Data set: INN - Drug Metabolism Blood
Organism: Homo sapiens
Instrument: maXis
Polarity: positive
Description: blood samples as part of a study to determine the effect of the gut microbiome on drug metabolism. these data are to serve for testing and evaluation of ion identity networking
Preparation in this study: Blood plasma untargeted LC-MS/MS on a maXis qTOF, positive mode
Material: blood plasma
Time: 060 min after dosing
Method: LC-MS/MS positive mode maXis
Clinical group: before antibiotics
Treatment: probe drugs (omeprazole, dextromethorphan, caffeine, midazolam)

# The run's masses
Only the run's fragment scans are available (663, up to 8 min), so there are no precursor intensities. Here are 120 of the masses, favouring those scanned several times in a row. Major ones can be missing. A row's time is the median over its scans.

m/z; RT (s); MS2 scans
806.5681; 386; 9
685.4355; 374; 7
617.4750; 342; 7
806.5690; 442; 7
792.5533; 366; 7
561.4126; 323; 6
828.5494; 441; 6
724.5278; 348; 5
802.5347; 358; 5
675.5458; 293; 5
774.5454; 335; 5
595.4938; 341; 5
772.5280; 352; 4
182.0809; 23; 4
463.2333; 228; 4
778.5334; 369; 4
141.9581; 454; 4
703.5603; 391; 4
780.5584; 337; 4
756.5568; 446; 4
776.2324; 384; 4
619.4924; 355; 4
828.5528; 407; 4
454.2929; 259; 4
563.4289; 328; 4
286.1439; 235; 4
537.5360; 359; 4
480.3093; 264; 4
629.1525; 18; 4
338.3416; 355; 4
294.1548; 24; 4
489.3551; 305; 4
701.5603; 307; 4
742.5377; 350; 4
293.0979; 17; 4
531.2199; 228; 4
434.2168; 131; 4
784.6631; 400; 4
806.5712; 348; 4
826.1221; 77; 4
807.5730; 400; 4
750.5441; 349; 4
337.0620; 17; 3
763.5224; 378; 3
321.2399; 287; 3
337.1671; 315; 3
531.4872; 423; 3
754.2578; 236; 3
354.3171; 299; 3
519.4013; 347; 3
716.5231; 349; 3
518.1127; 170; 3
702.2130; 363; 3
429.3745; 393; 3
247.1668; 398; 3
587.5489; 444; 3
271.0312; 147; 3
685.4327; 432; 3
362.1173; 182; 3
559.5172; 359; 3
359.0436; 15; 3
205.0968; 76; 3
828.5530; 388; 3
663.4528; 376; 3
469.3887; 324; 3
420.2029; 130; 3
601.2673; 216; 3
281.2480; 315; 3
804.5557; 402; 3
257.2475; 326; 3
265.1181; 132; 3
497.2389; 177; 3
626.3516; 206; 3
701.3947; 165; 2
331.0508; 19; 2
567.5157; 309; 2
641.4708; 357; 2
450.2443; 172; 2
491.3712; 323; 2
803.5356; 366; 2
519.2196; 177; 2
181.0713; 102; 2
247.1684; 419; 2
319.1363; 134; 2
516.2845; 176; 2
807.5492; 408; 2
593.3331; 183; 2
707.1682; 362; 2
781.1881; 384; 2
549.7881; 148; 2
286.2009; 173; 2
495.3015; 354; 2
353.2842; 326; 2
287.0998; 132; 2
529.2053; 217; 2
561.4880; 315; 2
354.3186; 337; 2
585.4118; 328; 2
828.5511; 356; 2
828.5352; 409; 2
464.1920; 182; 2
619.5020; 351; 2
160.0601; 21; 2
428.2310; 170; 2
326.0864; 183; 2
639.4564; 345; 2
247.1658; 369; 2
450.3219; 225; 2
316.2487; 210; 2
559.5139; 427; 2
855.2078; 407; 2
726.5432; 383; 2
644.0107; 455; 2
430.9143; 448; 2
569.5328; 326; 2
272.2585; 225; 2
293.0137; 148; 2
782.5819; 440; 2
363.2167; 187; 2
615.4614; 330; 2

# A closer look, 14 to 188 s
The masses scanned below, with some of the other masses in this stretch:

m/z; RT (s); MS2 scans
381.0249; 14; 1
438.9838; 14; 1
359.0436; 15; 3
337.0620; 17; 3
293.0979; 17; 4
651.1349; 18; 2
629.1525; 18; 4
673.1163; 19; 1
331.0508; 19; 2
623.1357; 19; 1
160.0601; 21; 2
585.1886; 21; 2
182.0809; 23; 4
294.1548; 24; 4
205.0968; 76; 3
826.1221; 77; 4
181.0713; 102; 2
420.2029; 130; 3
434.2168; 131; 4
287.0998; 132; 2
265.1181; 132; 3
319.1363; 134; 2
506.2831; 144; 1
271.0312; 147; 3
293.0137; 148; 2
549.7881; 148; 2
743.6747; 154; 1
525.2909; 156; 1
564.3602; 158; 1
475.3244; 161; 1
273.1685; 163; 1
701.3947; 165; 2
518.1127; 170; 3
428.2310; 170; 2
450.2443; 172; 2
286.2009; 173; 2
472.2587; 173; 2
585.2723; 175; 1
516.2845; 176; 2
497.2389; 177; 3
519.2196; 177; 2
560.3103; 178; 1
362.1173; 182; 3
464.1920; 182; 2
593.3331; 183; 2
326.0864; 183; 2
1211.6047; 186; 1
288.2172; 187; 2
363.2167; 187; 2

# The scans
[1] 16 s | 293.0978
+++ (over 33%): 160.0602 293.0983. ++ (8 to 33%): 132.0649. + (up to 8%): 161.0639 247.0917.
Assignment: EDTA, C10H16N2O8, [M+H]+, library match (level 2). SMILES O=C(O)CN(CCN(CC(=O)O)CC(=O)O)CC(=O)O.
Peak assignments: 293.0983: C10H17N2O8+ precursor; 247.0917: C9H15N2O6+; 160.0602: C6H10NO4+ from *CCN(CC(=O)O)CC(=O)O; 132.0649: C5H10NO3+

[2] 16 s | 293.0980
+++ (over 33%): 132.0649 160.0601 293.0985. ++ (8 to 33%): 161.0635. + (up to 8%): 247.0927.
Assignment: Putatively EDTA (C10H16N2O8, [M+H]+): C(=O)(O)CN(CCN(CC(=O)O)CC(=O)O)CC(=O)O.
Peak assignments: 293.0985: C10H17N2O8+ precursor; 247.0927: C9H15N2O6+; 160.0601: C6H10NO4+ from *CCN(CC(=O)O)CC(=O)O; 132.0649: C5H10NO3+

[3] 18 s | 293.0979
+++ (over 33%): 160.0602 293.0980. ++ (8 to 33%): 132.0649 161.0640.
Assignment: Best structure, with high confidence: EDTA, O=C(O)CN(CCN(CC(=O)O)CC(=O)O)CC(=O)O (C10H16N2O8, [M+H]+). Confidence 0.94. Class: Carboxylic acids and derivatives.
Peak assignments: 293.0980: C10H17N2O8+ precursor; 160.0602: C6H10NO4+ from *CCN(CC(=O)O)CC(=O)O; 132.0649: C5H10NO3+
Ranked candidates for C10H16N2O8 [M+H]+: 0.94 EDTA, O=C(O)CN(CCN(CC(=O)O)CC(=O)O)CC(=O)O; 0.06 something else

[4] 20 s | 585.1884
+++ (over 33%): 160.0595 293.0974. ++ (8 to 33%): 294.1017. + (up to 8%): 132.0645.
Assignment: Appears at about the same time as scan 1, and the two masses fit one molecule, C10H16N2O8, as [M+H]+ there and [2M+H]+ here. That would make the ion C20H33N4O16+.
Peak assignments: 160.0595: C6H10NO4+; 132.0645: C5H10NO3+

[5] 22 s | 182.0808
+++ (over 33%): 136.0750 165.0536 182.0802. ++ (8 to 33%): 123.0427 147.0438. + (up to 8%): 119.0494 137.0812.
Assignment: C9H11NO3, seen as [M+H]+. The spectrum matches Tyrosine, NC(Cc1ccc(O)cc1)C(=O)O (MSI level 2).
Peak assignments: 182.0802: C9H12NO3+ precursor; 165.0536: C9H9O3+; 147.0438: C9H7O2+; 136.0750: C8H10NO+; 123.0427: C7H7O2+; 119.0494: C8H7O+

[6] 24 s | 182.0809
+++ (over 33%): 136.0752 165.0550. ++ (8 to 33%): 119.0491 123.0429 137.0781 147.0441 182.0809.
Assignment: Putatively Tyrosine (C9H11NO3, [M+H]+): NC(Cc1ccc(O)cc1)C(=O)O.
Peak assignments: 182.0809: C9H12NO3+ precursor; 165.0550: C9H9O3+; 147.0441: C9H7O2+; 136.0752: C8H10NO+; 123.0429: C7H7O2+; 119.0491: C8H7O+

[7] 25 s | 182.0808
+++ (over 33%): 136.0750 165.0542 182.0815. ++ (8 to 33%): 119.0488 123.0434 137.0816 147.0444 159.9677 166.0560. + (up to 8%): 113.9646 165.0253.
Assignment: Neutral formula C9H11NO3 ([M+H]+); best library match Tyrosine, SMILES c1(O)ccc(CC(N)C(=O)O)cc1.
Peak assignments: 182.0815: C9H12NO3+ precursor; 165.0542: C9H9O3+; 147.0444: C9H7O2+; 136.0750: C8H10NO+; 123.0434: C7H7O2+; 119.0488: C8H7O+

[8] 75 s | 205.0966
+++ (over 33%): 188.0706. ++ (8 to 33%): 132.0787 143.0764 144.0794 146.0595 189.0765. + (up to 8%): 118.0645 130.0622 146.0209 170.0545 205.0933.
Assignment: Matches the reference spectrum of Tryptophan. Formula C11H12N2O2, ion [M+H]+, structure NC(Cc1c[nH]c2ccccc12)C(=O)O. Alternative with the same formula: O=C(O)CNCc1c[nH]c2ccccc12.
Peak assignments: 188.0706: C11H10NO2+; 146.0595: C9H8NO+; 144.0794: C10H10N+; 132.0787: C9H10N+; 118.0645: C8H8N+

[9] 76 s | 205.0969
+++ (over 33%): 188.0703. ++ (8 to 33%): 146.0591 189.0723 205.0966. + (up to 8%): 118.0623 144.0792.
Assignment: Ion formula C11H13N2O2+; adduct and structure open. Confidence 1.00.
Peak assignments: 205.0966: C11H13N2O2+ precursor; 188.0703: C11H10NO2+; 146.0591: C9H8NO+; 144.0792: C10H10N+

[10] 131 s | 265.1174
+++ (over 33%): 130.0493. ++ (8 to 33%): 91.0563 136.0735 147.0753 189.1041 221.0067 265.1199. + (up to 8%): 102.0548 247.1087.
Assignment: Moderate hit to Phenylacetylglutamine, O=C(N)CCC(NC(=O)Cc1ccccc1)C(=O)O; C13H16N2O4 as [M+H]+. The formula is firmer than the structure.
Peak assignments: 265.1199: C13H17N2O4+ precursor; 247.1087: C13H15N2O3+; 147.0753: C5H11N2O3+; 136.0735: C8H10NO+; 130.0493: C5H8NO3+; 102.0548: C4H8NO2+

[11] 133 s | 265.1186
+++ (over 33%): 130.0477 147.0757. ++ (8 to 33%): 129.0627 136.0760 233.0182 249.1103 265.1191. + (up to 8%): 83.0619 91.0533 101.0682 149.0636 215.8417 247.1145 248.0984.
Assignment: Best structure, with high confidence: Phenylacetylglutamine, NC(=O)CCC(NC(=O)Cc1ccccc1)C(=O)O (C13H16N2O4, [M+H]+). Confidence 0.92. Class: Carboxylic acids and derivatives.
Peak assignments: 265.1191: C13H17N2O4+ precursor; 147.0757: C5H11N2O3+ from *NC(CCC(N)=O)C(=O)O; 136.0760: C8H10NO+ from *NC(=O)Cc1ccccc1; 130.0477: C5H8NO3+ from *C(CCC(N)=O)C(=O)O; 91.0533: C7H7+ benzyl/tropylium; 83.0619: C4H7N2+
Ranked candidates for C13H16N2O4 [M+H]+: 0.92 Phenylacetylglutamine, NC(=O)CCC(NC(=O)Cc1ccccc1)C(=O)O; 0.08 something else

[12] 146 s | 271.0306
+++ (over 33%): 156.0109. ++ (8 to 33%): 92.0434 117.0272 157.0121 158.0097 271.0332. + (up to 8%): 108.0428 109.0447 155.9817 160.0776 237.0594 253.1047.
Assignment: C9H10N4O2S2, [M+H]+: sulfamethizole or an isomer (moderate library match). Cc1nnc(NS(=O)(=O)c2ccc(N)cc2)s1.
Peak assignments: 271.0332: C9H11N4O2S2+ precursor; 158.0097: C6H8NS2+; 156.0109: C6H6NO2S+; 108.0428: C6H6NO+

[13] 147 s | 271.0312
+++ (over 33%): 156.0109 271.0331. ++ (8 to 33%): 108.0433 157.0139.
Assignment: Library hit: sulfamethizole; C9H10N4O2S2; [M+H]+; Cc1nnc(NS(=O)(=O)c2ccc(N)cc2)s1.
Peak assignments: 271.0331: C9H11N4O2S2+ precursor; 156.0109: C6H6NO2S+ from *S(=O)(=O)c1ccc(N)cc1; 108.0433: C6H6NO+

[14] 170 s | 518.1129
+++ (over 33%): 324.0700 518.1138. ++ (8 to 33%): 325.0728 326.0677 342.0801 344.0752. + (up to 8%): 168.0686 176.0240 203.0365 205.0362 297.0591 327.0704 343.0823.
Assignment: Tentatively 1-hydroxymidazolam beta-glucuronide, O=C(O)C1OC(OCc2ncc3n2-c2ccc(Cl)cc2C(c2ccccc2F)=NC3)C(O)C(O)C1O or a related isomer (C24H21ClFN3O7, [M+H]+). Confidence 0.66.
Peak assignments: 518.1138: C24H22ClFN3O7+ precursor; 342.0801: C18H14ClFN3O+; 168.0686: C5H12ClFN3+

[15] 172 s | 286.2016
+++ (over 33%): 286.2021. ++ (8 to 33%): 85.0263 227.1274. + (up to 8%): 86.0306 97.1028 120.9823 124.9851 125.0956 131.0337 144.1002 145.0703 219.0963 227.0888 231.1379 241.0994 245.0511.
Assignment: Ion formula C15H28NO4+; adduct and structure open. Confidence 1.00.
Peak assignments: 286.2021: C15H28NO4+ precursor; 227.1274: C12H19O4+; 144.1002: C7H14NO2+; 131.0337: C5H7O4+; 125.0956: C8H13O+; 85.0263: C4H5O2+

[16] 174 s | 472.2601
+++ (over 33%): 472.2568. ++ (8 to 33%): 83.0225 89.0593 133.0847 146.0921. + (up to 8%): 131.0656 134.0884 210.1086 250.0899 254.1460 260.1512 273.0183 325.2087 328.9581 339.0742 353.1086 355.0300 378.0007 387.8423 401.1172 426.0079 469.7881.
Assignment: Fragments with one fitting formula: 89.0593 C4H9O2+, 83.0225 C3H3N2O+. Often a marker: 89.0593 (polyethylene glycol unit); isomers are possible.

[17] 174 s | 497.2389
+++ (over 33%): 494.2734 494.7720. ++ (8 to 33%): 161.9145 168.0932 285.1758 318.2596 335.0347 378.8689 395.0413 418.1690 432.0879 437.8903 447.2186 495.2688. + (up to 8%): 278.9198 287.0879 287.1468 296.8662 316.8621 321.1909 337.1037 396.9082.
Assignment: Ion formula probably C25H37O10+. A better scan would help confirm this. Some main peaks are unassigned, so the spectrum may be mixed.

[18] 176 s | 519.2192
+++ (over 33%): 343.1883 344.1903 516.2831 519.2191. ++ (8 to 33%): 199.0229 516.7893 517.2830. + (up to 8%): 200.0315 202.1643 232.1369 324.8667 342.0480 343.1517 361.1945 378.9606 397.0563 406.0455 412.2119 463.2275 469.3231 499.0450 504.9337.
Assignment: Ion formula probably C25H36NaO10+. Confidence 0.54.
Peak assignments: 519.2191: C25H36NaO10+ precursor; 361.1945: C19H30NaO5+; 199.0229: C8H7O6+

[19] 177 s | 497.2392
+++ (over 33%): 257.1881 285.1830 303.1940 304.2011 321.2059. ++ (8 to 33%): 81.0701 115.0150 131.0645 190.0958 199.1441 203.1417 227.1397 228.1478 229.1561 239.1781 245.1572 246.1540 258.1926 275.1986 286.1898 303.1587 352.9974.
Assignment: C25H37O10+; most likely C25H36O10 as [M+H]+. No structure assigned. Confidence 0.83.
Peak assignments: 321.2059: C19H29O4+; 303.1940: C19H27O3+; 303.1587: C18H23O4+; 285.1830: C19H25O2+; 275.1986: C18H27O2+; 257.1881: C18H25O+; 239.1781: C18H23+; 229.1561: C16H21O+; 227.1397: C16H19O+; 203.1417: C14H19O+; 81.0701: C6H9+
Ranked candidates for C25H36O10 [M+H]+: 0.12 Atractyligenin 2-glucuronide, C=C1C2CCC3C4(C)CC(OC5OC(C(=O)O)C(O)C(O)C5O)CC(C(=O)O)C4CCC3(C2)C1O; 0.88 something else

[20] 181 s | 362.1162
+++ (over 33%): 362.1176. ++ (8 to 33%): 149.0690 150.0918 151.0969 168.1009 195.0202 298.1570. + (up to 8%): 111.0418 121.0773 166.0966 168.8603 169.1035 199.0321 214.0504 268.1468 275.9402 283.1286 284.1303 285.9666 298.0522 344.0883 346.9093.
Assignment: Likely Omeprazole sulfone, COc1ccc2nc(S(=O)(=O)Cc3ncc(C)c(OC)c3C)[nH]c2c1 (C17H19N3O4S, [M+H]+). Confidence 0.90.
Peak assignments: 362.1176: C17H20N3O4S+ precursor; 298.1570: C17H20N3O2+; 298.0522: C16H12NO3S+; 199.0321: C11H7N2S+; 168.1009: C9H14NO2+; 166.0966: C8H12N3O+; 150.0918: C9H12NO+ from *Cc1ncc(C)c(OC)c1C; 149.0690: C8H9N2O+ from *c1nc2ccc(OC)cc2[nH]1
Ranked candidates for C17H19N3O4S [M+H]+: 0.90 Omeprazole sulfone, COc1ccc2nc(S(=O)(=O)Cc3ncc(C)c(OC)c3C)[nH]c2c1; 0.10 something else

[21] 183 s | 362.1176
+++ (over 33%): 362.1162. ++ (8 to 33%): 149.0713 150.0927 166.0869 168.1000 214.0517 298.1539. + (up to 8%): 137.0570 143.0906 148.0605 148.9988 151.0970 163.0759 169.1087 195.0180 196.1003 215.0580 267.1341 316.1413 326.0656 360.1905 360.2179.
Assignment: Ion formula C17H20N3O4S+; adduct and structure open. Confidence 0.91.
Peak assignments: 362.1162: C17H20N3O4S+ precursor; 298.1539: C17H20N3O2+; 214.0517: C9H12NO3S+; 168.1000: C9H14NO2+; 163.0759: C10H11O2+; 149.0713: C8H9N2O+; 148.0605: C5H10NO4+

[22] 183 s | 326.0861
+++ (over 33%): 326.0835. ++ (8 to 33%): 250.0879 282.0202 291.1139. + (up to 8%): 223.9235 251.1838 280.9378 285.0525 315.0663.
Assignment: Tentatively Midazolam, Cc1ncc2n1-c1ccc(Cl)cc1C(c1ccccc1F)=NC2 (C18H13ClFN3, [M+H]+). Confidence 0.64.
Peak assignments: 326.0835: C18H14ClFN3+ precursor; 282.0202: C15H6ClFN3+
Ranked candidates for C18H13ClFN3 [M+H]+: 0.64 Midazolam, Cc1ncc2n1-c1ccc(Cl)cc1C(c1ccccc1F)=NC2; 0.09 Cc1ncc2n1-c1ccc(Cl)cc1C(c1ccccc1F)N=C2; 0.27 something else

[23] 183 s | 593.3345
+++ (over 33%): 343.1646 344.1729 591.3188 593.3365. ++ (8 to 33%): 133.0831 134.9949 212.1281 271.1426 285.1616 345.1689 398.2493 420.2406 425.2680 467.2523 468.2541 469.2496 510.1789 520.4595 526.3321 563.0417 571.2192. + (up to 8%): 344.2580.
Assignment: C33H45N4O6+; most likely C33H44N4O6 as [M+H]+. No structure assigned. Confidence 0.81. Class: Tetrapyrroles and derivatives. A better scan would help confirm this.
Peak assignments: 593.3365: C33H45N4O6+ precursor; 469.2496: C30H33N2O3+; 468.2541: C31H34NO3+; 344.2580: C22H34NO2+; 344.1729: C22H22N3O+; 271.1426: C16H19N2O2+; 212.1281: C11H18NO3+
Ranked candidates for C33H44N4O6 [M+H]+: 0.10 CCC1=C(C)C(=O)NC1CC1=NC(=Cc2[nH]c(CC3NC(=O)C(CC)C3C)c(C)c2CCC(=O)O)C(CCC(=O)O)=C1C (in silico); 0.03 CCC=C(C)C(Cc1[nH]c(C=C2N=C(CC3NC(=O)C(C)=C3CC)C(C)=C2CCC(=O)O)c(CCC(=O)O)c1C)NC=O; 0.87 something else

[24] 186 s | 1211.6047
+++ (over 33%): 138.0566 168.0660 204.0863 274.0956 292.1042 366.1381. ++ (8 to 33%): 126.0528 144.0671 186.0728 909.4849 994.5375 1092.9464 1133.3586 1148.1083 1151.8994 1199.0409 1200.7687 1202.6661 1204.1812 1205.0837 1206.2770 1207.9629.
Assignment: Ion formula probably C52H95N2O29+. Confidence 0.55.
Peak assignments: 994.5375: C44H84NO23+; 366.1381: C14H24NO10+; 204.0863: C8H14NO5+; 168.0660: C8H10NO3+; 126.0528: C6H8NO2+
Ranked candidates for C52H94N2O29 [M+H]+: 0.22 NOR1 t18:0/2:0, CCCCCCCCCCCCCCC(O)C(O)C(COC1OC(CO)C(OC2OC(CO)C(OC3OC(CO)C(O)C(OC4OC(CO)C(OC5OC(CO)C(O)C(O)C5O)C(O)C4NC(C)=O)C3O)C(O)C2O)C(O)C1O)NC(C)=O; 0.14 GalNAcGalGb3Cer t18:0/2:0, CCCCCCCCCCCCCCC(O)C(O)C(COC1OC(CO)C(OC2OC(CO)C(OC3OC(CO)C(O)C(OC4OC(CO)C(O)C(OC5OC(CO)C(O)C(O)C5NC(C)=O)C4O)C3O)C(O)C2O)C(O)C1O)NC(C)=O; 0.07 GalGb4Cer t18:0/2:0, CCCCCCCCCCCCCCC(O)C(O)C(COC1OC(CO)C(OC2OC(CO)C(OC3OC(CO)C(O)C(OC4OC(CO)C(O)C(OC5OC(CO)C(O)C(O)C5O)C4NC(C)=O)C3O)C(O)C2O)C(O)C1O)NC(C)=O; 0.05 Gal-iGb4Cer t18:0/2:0, CCCCCCCCCCCCCCC(O)C(O)C(COC1OC(CO)C(OC2OC(CO)C(O)C(OC3OC(CO)C(O)C(OC4OC(CO)C(O)C(OC5OC(CO)C(O)C(O)C5O)C4NC(C)=O)C3O)C2O)C(O)C1O)NC(C)=O; 0.52 something else

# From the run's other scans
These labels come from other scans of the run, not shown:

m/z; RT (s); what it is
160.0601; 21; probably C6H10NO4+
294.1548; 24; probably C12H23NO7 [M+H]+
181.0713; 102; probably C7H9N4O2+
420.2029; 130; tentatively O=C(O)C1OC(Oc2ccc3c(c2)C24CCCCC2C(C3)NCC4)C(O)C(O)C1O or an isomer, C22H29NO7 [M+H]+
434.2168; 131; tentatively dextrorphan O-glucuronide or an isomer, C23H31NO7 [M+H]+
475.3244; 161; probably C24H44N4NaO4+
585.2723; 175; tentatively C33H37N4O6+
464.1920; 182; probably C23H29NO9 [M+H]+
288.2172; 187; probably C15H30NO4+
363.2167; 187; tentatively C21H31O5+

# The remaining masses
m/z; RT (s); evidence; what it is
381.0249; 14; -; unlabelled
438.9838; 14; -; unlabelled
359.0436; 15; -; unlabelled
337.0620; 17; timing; probably [M+2Na-H]+ of the molecule that gives 293.0979 (putatively EDTA), usually a lab contaminant
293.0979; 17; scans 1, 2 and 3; putatively EDTA, C10H16N2O8 [M+H]+, usually a lab contaminant
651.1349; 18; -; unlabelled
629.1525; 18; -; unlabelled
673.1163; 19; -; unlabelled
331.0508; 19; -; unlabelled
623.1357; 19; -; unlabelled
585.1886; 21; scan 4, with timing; probably [2M+H]+ of the molecule that gives 293.0979 (putatively EDTA), usually a lab contaminant
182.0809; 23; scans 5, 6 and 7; putatively Tyrosine, C9H11NO3 [M+H]+
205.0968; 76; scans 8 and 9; putatively Tryptophan or an isomer, C11H12N2O2 [M+H]+
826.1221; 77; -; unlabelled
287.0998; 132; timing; probably [M+Na]+ of the molecule that gives 265.1181 (Phenylacetylglutamine)
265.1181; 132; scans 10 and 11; Phenylacetylglutamine, C13H16N2O4 [M+H]+
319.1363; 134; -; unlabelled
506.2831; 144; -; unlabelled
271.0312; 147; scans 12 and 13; putatively sulfamethizole, C9H10N4O2S2 [M+H]+, often an added standard
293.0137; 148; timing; probably [M+Na]+ of the molecule that gives 271.0312 (putatively sulfamethizole), often an added standard
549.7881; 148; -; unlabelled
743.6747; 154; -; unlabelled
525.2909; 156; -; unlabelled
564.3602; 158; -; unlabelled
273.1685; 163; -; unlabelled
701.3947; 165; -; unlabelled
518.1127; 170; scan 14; tentatively 1-hydroxymidazolam beta-glucuronide or an isomer, C24H21ClFN3O7 [M+H]+
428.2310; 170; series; probably a PEG-type polymer or detergent, in a series with steps of C2H4O
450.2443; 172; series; probably a PEG-type polymer or detergent, in a series with steps of C2H4O
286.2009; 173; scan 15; C15H28NO4+
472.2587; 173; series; probably a PEG-type polymer or detergent, in a series with steps of C2H4O
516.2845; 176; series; probably a PEG-type polymer or detergent, in a series with steps of C2H4O
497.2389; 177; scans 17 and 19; probably C25H36O10 [M+H]+
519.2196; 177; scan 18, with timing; probably [M+Na]+ of the molecule that gives 497.2389 (C25H36O10)
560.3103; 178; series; probably a PEG-type polymer or detergent, in a series with steps of C2H4O
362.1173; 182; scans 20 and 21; likely Omeprazole sulfone, C17H19N3O4S [M+H]+
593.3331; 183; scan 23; probably C33H44N4O6 [M+H]+
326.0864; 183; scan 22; tentatively Midazolam, C18H13ClFN3 [M+H]+
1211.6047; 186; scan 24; tentatively C52H95N2O29+

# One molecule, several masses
- At 17 s, 3 masses probably come from one molecule, putatively EDTA (C10H16N2O8), usually a lab contaminant: 293.0979 [M+H]+, 337.0620 [M+2Na-H]+ and 585.1886 [2M+H]+.
- At 132 s, 2 masses probably come from one molecule, Phenylacetylglutamine (C13H16N2O4): 265.1181 [M+H]+ and 287.0998 [M+Na]+.
- At 147 s, 2 masses probably come from one molecule, putatively sulfamethizole (C9H10N4O2S2), often an added standard: 271.0312 [M+H]+ and 293.0137 [M+Na]+.
- At 177 s, 2 masses probably come from one molecule, C25H36O10: 497.2389 [M+H]+ and 519.2196 [M+Na]+.